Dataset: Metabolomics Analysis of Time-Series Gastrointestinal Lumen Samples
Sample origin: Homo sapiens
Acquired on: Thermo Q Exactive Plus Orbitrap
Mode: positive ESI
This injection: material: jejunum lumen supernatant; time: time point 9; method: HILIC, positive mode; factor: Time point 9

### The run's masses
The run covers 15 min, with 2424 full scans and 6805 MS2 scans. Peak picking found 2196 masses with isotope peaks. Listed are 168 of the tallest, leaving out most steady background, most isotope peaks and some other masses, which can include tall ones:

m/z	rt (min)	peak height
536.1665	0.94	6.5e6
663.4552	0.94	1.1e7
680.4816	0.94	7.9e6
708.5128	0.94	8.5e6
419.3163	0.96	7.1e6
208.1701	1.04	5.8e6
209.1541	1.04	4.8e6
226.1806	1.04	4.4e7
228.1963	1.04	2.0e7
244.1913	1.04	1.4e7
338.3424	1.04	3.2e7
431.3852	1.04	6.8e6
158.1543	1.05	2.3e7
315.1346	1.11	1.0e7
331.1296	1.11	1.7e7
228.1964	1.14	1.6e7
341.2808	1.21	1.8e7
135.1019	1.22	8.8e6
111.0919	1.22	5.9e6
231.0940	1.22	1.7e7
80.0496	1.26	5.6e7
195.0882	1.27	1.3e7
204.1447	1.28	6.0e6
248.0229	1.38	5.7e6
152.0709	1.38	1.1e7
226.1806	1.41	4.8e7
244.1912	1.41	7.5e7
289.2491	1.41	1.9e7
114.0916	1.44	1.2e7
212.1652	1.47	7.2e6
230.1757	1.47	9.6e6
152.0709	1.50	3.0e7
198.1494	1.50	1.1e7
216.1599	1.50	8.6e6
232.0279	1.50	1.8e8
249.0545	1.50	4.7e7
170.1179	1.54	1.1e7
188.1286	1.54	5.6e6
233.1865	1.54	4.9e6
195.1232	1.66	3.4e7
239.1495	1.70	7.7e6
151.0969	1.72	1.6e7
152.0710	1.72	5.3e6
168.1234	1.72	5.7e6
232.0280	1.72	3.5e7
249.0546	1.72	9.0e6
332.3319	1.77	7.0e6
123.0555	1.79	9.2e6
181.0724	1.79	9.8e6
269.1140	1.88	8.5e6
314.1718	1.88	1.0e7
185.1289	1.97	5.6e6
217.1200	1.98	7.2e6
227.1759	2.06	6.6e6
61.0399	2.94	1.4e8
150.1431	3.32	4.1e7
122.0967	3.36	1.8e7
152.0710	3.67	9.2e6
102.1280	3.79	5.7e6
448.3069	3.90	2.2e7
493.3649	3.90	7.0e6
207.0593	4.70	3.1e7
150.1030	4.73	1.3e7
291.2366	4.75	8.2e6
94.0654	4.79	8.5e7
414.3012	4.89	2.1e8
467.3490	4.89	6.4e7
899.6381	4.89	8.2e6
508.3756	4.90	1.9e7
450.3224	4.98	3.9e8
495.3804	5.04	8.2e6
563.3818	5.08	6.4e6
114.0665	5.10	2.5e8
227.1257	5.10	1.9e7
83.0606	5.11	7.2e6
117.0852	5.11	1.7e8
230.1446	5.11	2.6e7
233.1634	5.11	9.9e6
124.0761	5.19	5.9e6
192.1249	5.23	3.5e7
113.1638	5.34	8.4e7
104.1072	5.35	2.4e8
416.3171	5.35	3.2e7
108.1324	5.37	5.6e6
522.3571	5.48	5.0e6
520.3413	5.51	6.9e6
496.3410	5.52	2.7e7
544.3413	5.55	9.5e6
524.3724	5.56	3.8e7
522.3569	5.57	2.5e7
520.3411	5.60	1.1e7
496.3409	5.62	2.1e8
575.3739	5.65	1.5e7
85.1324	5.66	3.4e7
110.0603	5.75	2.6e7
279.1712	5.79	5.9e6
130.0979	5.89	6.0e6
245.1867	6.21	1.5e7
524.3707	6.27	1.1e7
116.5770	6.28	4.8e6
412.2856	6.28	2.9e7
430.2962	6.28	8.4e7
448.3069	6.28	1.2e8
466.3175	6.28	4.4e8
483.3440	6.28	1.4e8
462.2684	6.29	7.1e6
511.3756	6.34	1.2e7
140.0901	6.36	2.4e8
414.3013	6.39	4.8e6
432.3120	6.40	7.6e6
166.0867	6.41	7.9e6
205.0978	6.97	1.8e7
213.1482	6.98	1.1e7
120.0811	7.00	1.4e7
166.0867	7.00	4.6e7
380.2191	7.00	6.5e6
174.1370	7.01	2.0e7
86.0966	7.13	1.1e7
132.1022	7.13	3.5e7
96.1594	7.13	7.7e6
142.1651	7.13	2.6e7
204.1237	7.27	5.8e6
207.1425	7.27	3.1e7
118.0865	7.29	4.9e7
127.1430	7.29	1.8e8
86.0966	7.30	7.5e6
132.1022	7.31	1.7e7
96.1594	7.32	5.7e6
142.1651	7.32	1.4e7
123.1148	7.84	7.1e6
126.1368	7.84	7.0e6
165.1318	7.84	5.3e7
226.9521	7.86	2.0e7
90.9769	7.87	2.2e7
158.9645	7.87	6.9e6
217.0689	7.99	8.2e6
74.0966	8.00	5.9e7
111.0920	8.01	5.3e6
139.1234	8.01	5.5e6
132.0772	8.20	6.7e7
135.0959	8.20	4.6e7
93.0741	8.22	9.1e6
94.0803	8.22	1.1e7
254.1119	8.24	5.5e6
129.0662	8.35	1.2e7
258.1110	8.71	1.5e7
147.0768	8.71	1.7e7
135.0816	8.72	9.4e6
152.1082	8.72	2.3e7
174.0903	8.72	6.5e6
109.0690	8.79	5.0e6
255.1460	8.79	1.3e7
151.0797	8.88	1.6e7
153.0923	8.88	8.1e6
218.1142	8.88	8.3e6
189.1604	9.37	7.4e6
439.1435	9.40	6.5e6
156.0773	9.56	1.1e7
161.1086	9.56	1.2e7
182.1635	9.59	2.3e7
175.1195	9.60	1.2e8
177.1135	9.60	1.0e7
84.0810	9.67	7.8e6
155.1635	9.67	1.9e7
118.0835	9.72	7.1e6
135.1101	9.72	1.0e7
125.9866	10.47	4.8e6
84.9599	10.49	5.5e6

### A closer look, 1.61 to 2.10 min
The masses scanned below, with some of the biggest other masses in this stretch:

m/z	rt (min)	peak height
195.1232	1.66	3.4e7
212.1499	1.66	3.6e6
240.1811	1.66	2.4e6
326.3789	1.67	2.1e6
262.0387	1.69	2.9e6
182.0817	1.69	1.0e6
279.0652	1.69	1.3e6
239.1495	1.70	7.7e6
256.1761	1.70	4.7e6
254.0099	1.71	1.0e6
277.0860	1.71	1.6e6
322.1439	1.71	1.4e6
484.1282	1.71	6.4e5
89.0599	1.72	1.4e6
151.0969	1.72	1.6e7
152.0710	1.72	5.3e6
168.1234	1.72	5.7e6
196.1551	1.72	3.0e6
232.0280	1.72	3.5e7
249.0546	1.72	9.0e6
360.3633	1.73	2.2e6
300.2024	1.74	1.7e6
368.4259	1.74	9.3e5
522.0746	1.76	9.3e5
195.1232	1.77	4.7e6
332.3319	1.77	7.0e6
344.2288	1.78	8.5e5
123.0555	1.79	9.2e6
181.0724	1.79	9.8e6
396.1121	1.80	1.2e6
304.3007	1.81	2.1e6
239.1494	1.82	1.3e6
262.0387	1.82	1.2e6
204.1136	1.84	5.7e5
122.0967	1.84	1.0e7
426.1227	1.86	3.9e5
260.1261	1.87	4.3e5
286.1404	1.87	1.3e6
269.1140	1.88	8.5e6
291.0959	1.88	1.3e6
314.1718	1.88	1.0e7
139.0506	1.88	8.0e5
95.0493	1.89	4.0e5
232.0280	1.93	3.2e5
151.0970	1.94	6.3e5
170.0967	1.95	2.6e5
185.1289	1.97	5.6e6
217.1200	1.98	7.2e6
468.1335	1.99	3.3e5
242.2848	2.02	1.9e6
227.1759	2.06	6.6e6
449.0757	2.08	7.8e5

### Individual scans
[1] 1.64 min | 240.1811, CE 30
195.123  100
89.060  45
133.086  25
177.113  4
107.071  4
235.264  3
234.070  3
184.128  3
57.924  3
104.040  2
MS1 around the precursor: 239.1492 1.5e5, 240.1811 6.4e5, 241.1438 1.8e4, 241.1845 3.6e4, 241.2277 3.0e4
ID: Likely 3,6,9,12-Tetraoxatetradecan-1-ol, CCOCCOCCOCCOCCO (C10H22O5, [M+NH4]+). Class: Organooxygen compounds.
Chance of each structure for C10H22O5 [M+NH4]+: 3,6,9,12-Tetraoxatetradecan-1-ol, CCOCCOCCOCCOCCO, p=0.72; not listed, p=0.28
Assigned peaks: 89.060 C4H9O2+; 177.113 C8H17O4+; 195.123 C8H19O5+ loss of C2H7N

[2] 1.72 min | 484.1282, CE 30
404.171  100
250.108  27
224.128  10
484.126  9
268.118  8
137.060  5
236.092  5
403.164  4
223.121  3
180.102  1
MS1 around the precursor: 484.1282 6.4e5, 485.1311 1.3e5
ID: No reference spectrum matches. Ranked ion formulas (unconfirmed): C21H26NO10S+ 0.86. Assuming C21H26NO10S+: assigned ions: 404.171 C21H26NO7+, 268.118 C13H18NO5+, 250.108 C13H16NO4+, 236.092 C12H14NO4+, 224.128 C12H18NO3+, 137.060 C8H9O2+. Precursor loses SO3 to 404.171.

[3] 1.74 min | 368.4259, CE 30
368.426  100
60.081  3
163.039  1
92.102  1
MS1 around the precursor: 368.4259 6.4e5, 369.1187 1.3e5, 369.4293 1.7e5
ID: Ion formula probably C25H54N+. Class: Organonitrogen compounds.
Chance of each structure for C25H54N [M]+: docosyl(trimethyl)azanium, CCCCCCCCCCCCCCCCCCCCCC[N+](C)(C)C, p=0.27; docosan-3-yl(trimethyl)azanium, CCCCCCCCCCCCCCCCCCCC(CC)[N+](C)(C)C, p=0.06; docosan-4-yl(trimethyl)azanium, CCCCCCCCCCCCCCCCCCC(CCC)[N+](C)(C)C, p=0.05; docosan-6-yl(trimethyl)azanium, CCCCCCCCCCCCCCCCC(CCCCC)[N+](C)(C)C, p=0.05; docosan-5-yl(trimethyl)azanium, CCCCCCCCCCCCCCCCCC(CCCC)[N+](C)(C)C, p=0.05; not listed, p=0.52
Assigned peaks: 60.081 C3H10N+; 368.426 C25H54N+ precursor

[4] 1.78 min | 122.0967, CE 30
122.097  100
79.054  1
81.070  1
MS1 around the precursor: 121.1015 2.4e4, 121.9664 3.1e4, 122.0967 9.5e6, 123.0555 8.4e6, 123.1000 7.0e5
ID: The ion is C8H12N+. A better scan would help confirm this.
Assigned peaks: 79.054 C6H7+ loss of C2H5N; 81.070 C6H9+ loss of C2H3N; 122.097 C8H12N+ precursor

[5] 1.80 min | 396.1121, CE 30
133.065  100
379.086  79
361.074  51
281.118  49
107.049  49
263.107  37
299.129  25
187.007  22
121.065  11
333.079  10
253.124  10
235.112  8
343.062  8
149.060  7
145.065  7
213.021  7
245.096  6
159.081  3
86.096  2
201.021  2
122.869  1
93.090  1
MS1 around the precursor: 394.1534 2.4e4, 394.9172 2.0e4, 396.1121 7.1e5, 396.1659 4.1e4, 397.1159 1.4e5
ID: [M+NH4]+ of C18H18O7S; a weak lead is Enterolactone 3''-sulfate, O=C1OCC(Cc2cccc(OS(=O)(=O)O)c2)C1Cc1cccc(O)c1 or something close to it. Class: Furanoid lignans.
Assigned peaks: 107.049 C7H7O+; 121.065 C8H9O+; 133.065 C9H9O+; 145.065 C10H9O+; 149.060 C9H9O2+; 187.007 C7H7O4S+; 235.112 C17H15O+; 253.124 C17H17O2+; 299.129 C18H19O4+ loss of H3NO3S; 333.079 C17H17O5S+ loss of CH5NO2; 361.074 C18H17O6S+ loss of H2O + NH3; 379.086 C18H19O7S+ loss of NH3

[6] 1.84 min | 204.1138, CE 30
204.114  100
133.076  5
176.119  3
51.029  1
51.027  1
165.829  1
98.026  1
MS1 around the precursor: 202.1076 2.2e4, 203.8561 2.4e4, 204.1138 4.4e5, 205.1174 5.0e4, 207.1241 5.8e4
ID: Ion formula probably C11H14N3O+.
Assigned peaks: 133.076 C8H9N2+ loss of C3H5NO; 176.119 C10H14N3+ loss of CO; 204.114 C11H14N3O+ precursor

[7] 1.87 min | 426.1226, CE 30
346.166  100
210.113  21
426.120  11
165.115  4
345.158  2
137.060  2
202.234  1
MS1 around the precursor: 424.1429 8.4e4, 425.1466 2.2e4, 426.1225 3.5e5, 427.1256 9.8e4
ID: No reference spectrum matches. Ranked ion formulas (unconfirmed): C19H24NO8S+ 0.80. Assuming C19H24NO8S+: assigned product ions: 346.166 C19H24NO5+, 210.113 C11H16NO3+. Precursor loses SO3 to 346.166.

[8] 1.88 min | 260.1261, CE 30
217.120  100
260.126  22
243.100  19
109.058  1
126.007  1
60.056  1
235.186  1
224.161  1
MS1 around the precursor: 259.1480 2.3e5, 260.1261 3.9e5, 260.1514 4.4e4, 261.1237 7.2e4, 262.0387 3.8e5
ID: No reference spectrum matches. Ranked ion formulas (unconfirmed): C13H17F3NO+ 0.36; C13H19NNaO3+ 0.11. Precursor loses NH3 to 243.100, HNCO to 217.120.

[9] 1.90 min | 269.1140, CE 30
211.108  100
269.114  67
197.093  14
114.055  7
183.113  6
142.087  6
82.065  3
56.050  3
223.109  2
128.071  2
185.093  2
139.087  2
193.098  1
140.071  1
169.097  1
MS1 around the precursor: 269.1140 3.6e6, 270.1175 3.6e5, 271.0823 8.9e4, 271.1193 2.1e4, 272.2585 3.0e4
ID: The ion is C12H17N2O5+.
Assigned peaks: 114.055 C5H8NO2+; 142.087 C7H12NO2+; 183.113 C9H15N2O2+ loss of C3H2O3; 197.093 C9H13N2O3+ loss of C3H4O2; 211.108 C10H15N2O3+ loss of C2H2O2; 269.114 C12H17N2O5+ precursor

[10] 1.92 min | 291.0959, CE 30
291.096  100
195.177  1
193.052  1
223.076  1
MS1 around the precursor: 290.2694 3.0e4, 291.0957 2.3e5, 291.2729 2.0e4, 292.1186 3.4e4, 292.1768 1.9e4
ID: Elutes with scan 9, and the two masses fit one molecule, C12H16N2O5, as [M+H]+ there and [M+Na]+ here. So this ion is probably C12H16N2NaO5+.

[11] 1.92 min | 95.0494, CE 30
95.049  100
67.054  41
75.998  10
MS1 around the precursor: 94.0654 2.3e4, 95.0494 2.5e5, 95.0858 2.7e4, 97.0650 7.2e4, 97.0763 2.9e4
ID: The ion is C6H7O+. A better scan would help confirm this.
Assigned peaks: 67.054 C5H7+ loss of CO; 95.049 C6H7O+ precursor

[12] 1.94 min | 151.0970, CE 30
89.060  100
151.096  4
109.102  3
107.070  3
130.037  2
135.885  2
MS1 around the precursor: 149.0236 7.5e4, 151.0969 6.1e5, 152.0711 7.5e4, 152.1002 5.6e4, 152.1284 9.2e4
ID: [M+H]+ of C6H14O4; a weak lead is Triethylene glycol, OCCOCCOCCO or something close to it. Class: Organooxygen compounds.
Chance of each structure for C6H14O4 [M+H]+: Triethylene glycol, OCCOCCOCCO, p=0.46; not listed, p=0.54
Assigned peaks: 89.060 C4H9O2+ loss of C2H6O2; 151.096 C6H15O4+ precursor

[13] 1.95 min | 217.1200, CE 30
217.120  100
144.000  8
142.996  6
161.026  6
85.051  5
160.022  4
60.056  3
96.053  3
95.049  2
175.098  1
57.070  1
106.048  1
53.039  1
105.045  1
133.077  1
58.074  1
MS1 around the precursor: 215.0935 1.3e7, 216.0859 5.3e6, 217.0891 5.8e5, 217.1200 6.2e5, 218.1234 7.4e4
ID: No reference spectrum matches. Formula: undetermined. Small ions: 95.049 C6H7O+, 57.070 C4H9+, 53.039 C4H5+. The spectrum may be mixed.

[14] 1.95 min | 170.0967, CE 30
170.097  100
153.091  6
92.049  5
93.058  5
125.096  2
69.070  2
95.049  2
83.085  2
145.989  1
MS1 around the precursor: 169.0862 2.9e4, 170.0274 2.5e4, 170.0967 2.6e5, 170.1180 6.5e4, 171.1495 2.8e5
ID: The ion is C12H12N+.

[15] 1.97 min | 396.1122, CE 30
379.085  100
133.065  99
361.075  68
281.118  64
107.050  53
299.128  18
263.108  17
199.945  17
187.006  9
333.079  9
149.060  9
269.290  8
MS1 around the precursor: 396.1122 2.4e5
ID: [M+NH4]+ of C18H18O7S; a weak lead is Enterolactone 3''-sulfate, O=C1OCC(Cc2cccc(OS(=O)(=O)O)c2)C1Cc1cccc(O)c1 or something close to it. Class: Furanoid lignans.
Assigned peaks: 107.050 C7H7O+; 133.065 C9H9O+; 149.060 C9H9O2+; 187.006 C7H7O4S+; 299.128 C18H19O4+ loss of H3NO3S; 361.075 C18H17O6S+ loss of H2O + NH3; 379.085 C18H19O7S+ loss of NH3

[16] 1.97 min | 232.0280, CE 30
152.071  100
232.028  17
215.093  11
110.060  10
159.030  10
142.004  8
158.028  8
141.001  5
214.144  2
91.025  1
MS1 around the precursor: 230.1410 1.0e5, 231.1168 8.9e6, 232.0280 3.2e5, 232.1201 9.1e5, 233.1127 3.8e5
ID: Likely Paracetamol sulfate, CC(=O)Nc1ccc(OS(=O)(=O)O)cc1 (C8H9NO5S, [M+H]+). The spectrum may be mixed.
Chance of each structure for C8H9NO5S [M+H]+: Paracetamol sulfate, CC(=O)Nc1ccc(OS(=O)(=O)O)cc1, p=0.86; not listed, p=0.14
Assigned peaks: 110.060 C6H8NO+; 141.001 C6H5O2S+ loss of C2H5NO3; 152.071 C8H10NO2+ (piece *Oc1ccc(NC(C)=O)cc1); 158.028 C6H8NO2S+ loss of C2H2O3; 232.028 C8H10NO5S+ precursor

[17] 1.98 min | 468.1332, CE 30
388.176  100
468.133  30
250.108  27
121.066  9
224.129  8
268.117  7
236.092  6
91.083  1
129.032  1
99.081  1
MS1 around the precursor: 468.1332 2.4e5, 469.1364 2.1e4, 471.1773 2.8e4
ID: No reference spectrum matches. Formula: undetermined. Precursor loses SO3 to 388.176. Small ions: 121.066 C8H9O+.

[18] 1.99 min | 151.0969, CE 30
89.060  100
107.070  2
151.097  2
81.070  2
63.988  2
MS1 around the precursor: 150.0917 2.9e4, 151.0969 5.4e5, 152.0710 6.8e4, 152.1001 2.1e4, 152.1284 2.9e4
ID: C6H15O4+; most likely C6H14O4 as [M+H]+. No structure assigned.
Chance of each structure for C6H14O4 [M+H]+: Triethylene glycol, OCCOCCOCCO, p=0.41; not listed, p=0.59
Assigned peaks: 89.060 C4H9O2+ loss of C2H6O2; 151.097 C6H15O4+ precursor

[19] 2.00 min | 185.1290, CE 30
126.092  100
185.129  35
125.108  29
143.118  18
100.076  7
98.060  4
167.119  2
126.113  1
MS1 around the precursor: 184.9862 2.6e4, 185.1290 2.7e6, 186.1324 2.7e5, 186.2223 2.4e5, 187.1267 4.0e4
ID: The ion is C9H17N2O2+. Class: Pyrrolidines.
Assigned peaks: 100.076 C5H10NO+ loss of C4H7NO; 125.108 C7H13N2+ loss of C2H4O2; 126.092 C7H12NO+ loss of C2H5NO; 143.118 C7H15N2O+ loss of C2H2O; 185.129 C9H17N2O2+ precursor

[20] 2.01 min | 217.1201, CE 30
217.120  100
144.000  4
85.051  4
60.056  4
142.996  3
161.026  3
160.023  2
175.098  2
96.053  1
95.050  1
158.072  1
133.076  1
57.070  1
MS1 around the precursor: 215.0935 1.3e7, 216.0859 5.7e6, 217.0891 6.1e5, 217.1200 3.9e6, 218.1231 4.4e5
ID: Ion formula probably C10H13N6+. The call may need more than this one scan.

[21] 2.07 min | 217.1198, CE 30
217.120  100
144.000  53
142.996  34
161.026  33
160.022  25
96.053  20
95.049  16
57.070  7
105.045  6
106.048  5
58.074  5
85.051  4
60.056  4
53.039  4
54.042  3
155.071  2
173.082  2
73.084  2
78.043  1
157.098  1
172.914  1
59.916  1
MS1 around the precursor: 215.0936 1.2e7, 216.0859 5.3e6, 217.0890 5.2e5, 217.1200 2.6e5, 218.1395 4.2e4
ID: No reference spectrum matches. Formula: undetermined. Small ions: 95.049 C6H7O+, 57.070 C4H9+, 53.039 C4H5+. The spectrum may be mixed.

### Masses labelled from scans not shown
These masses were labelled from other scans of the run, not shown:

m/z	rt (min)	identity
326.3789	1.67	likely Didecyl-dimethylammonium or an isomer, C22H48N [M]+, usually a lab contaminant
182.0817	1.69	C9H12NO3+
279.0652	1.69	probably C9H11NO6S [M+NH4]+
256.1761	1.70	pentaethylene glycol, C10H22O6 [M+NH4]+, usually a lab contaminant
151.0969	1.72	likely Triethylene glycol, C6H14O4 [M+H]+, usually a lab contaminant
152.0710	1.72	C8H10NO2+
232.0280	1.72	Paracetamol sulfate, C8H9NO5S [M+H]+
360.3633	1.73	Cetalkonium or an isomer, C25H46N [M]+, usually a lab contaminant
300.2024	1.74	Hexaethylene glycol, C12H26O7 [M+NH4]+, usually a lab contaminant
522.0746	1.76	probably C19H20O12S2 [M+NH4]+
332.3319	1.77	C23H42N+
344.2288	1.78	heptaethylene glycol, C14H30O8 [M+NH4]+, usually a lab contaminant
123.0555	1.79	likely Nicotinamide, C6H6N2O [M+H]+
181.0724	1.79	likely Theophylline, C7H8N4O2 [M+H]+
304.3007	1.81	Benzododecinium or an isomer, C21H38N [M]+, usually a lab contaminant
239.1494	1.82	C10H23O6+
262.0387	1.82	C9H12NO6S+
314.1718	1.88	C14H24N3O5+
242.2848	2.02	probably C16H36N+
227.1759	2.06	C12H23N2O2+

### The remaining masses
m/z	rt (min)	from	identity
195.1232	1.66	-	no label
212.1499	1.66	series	likely an ethoxylated polymer, in a series 44.026 Da apart in neutral mass
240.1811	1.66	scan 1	likely 3,6,9,12-Tetraoxatetradecan-1-ol, C10H22O5 [M+NH4]+, usually a lab contaminant
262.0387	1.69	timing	probably [M+H]+ of the molecule that gives 279.0652 (C9H11NO6S)
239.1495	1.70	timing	probably [M+H]+ of the molecule that gives 256.1761 (pentaethylene glycol), usually a lab contaminant
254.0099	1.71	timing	probably [M+Na]+ of the molecule that gives 232.0280 (Paracetamol sulfate)
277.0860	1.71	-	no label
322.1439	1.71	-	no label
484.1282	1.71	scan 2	no label
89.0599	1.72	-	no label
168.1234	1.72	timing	probably [M+NH4]+ of the molecule that gives 151.0969 (likely Triethylene glycol), usually a lab contaminant
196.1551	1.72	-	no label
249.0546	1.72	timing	probably [M+NH4]+ of the molecule that gives 232.0280 (Paracetamol sulfate)
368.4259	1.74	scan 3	tentatively C25H54N+
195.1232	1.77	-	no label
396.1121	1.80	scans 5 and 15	tentatively Enterolactone 3''-sulfate or an isomer, C18H18O7S [M+NH4]+
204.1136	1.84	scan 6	tentatively C11H14N3O+
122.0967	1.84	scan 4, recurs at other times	probably C8H12N+ (perhaps background, or a peak's tail)
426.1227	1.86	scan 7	no label
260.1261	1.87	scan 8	no label
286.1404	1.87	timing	probably [M+NH4]+ of the molecule that gives 269.1140 (C12H16N2O5)
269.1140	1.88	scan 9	C12H17N2O5+, which with 291.0959 and 286.1404 fits [M+H]+ of C12H16N2O5
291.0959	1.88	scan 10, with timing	probably [M+Na]+ of the molecule that gives 269.1140 (C12H16N2O5)
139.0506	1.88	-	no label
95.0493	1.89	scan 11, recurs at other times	probably C6H7O+ (perhaps background, or a peak's tail)
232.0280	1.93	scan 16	likely Paracetamol sulfate, C8H9NO5S [M+H]+ (the spectrum may be mixed)
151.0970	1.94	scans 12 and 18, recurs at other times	tentatively Triethylene glycol or an isomer, C6H14O4 [M+H]+, usually a lab contaminant (perhaps background, or a peak's tail)
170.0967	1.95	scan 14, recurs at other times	probably C12H12N+ (perhaps background, or a peak's tail)
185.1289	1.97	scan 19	C9H17N2O2+
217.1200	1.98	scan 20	tentatively C10H13N6+
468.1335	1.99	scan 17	no label
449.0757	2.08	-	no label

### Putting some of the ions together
- At 1.69 min, 2 masses probably come from one molecule, C9H11NO6S: 279.0652 [M+NH4]+ and 262.0387 [M+H]+.
- At 1.70 min, 2 masses probably come from one molecule, pentaethylene glycol (C10H22O6), usually a lab contaminant: 256.1761 [M+NH4]+ and 239.1495 [M+H]+.
- At 1.72 min, 3 masses probably come from one molecule, Paracetamol sulfate (C8H9NO5S): 232.0280 [M+H]+, 254.0099 [M+Na]+ and 249.0546 [M+NH4]+.
- At 1.72 min, 2 masses probably come from one molecule, likely Triethylene glycol (C6H14O4), usually a lab contaminant: 151.0969 [M+H]+ and 168.1234 [M+NH4]+.
- At 1.88 min, 3 masses probably come from one molecule, C12H16N2O5: 269.1140 [M+H]+, 291.0959 [M+Na]+ and 286.1404 [M+NH4]+.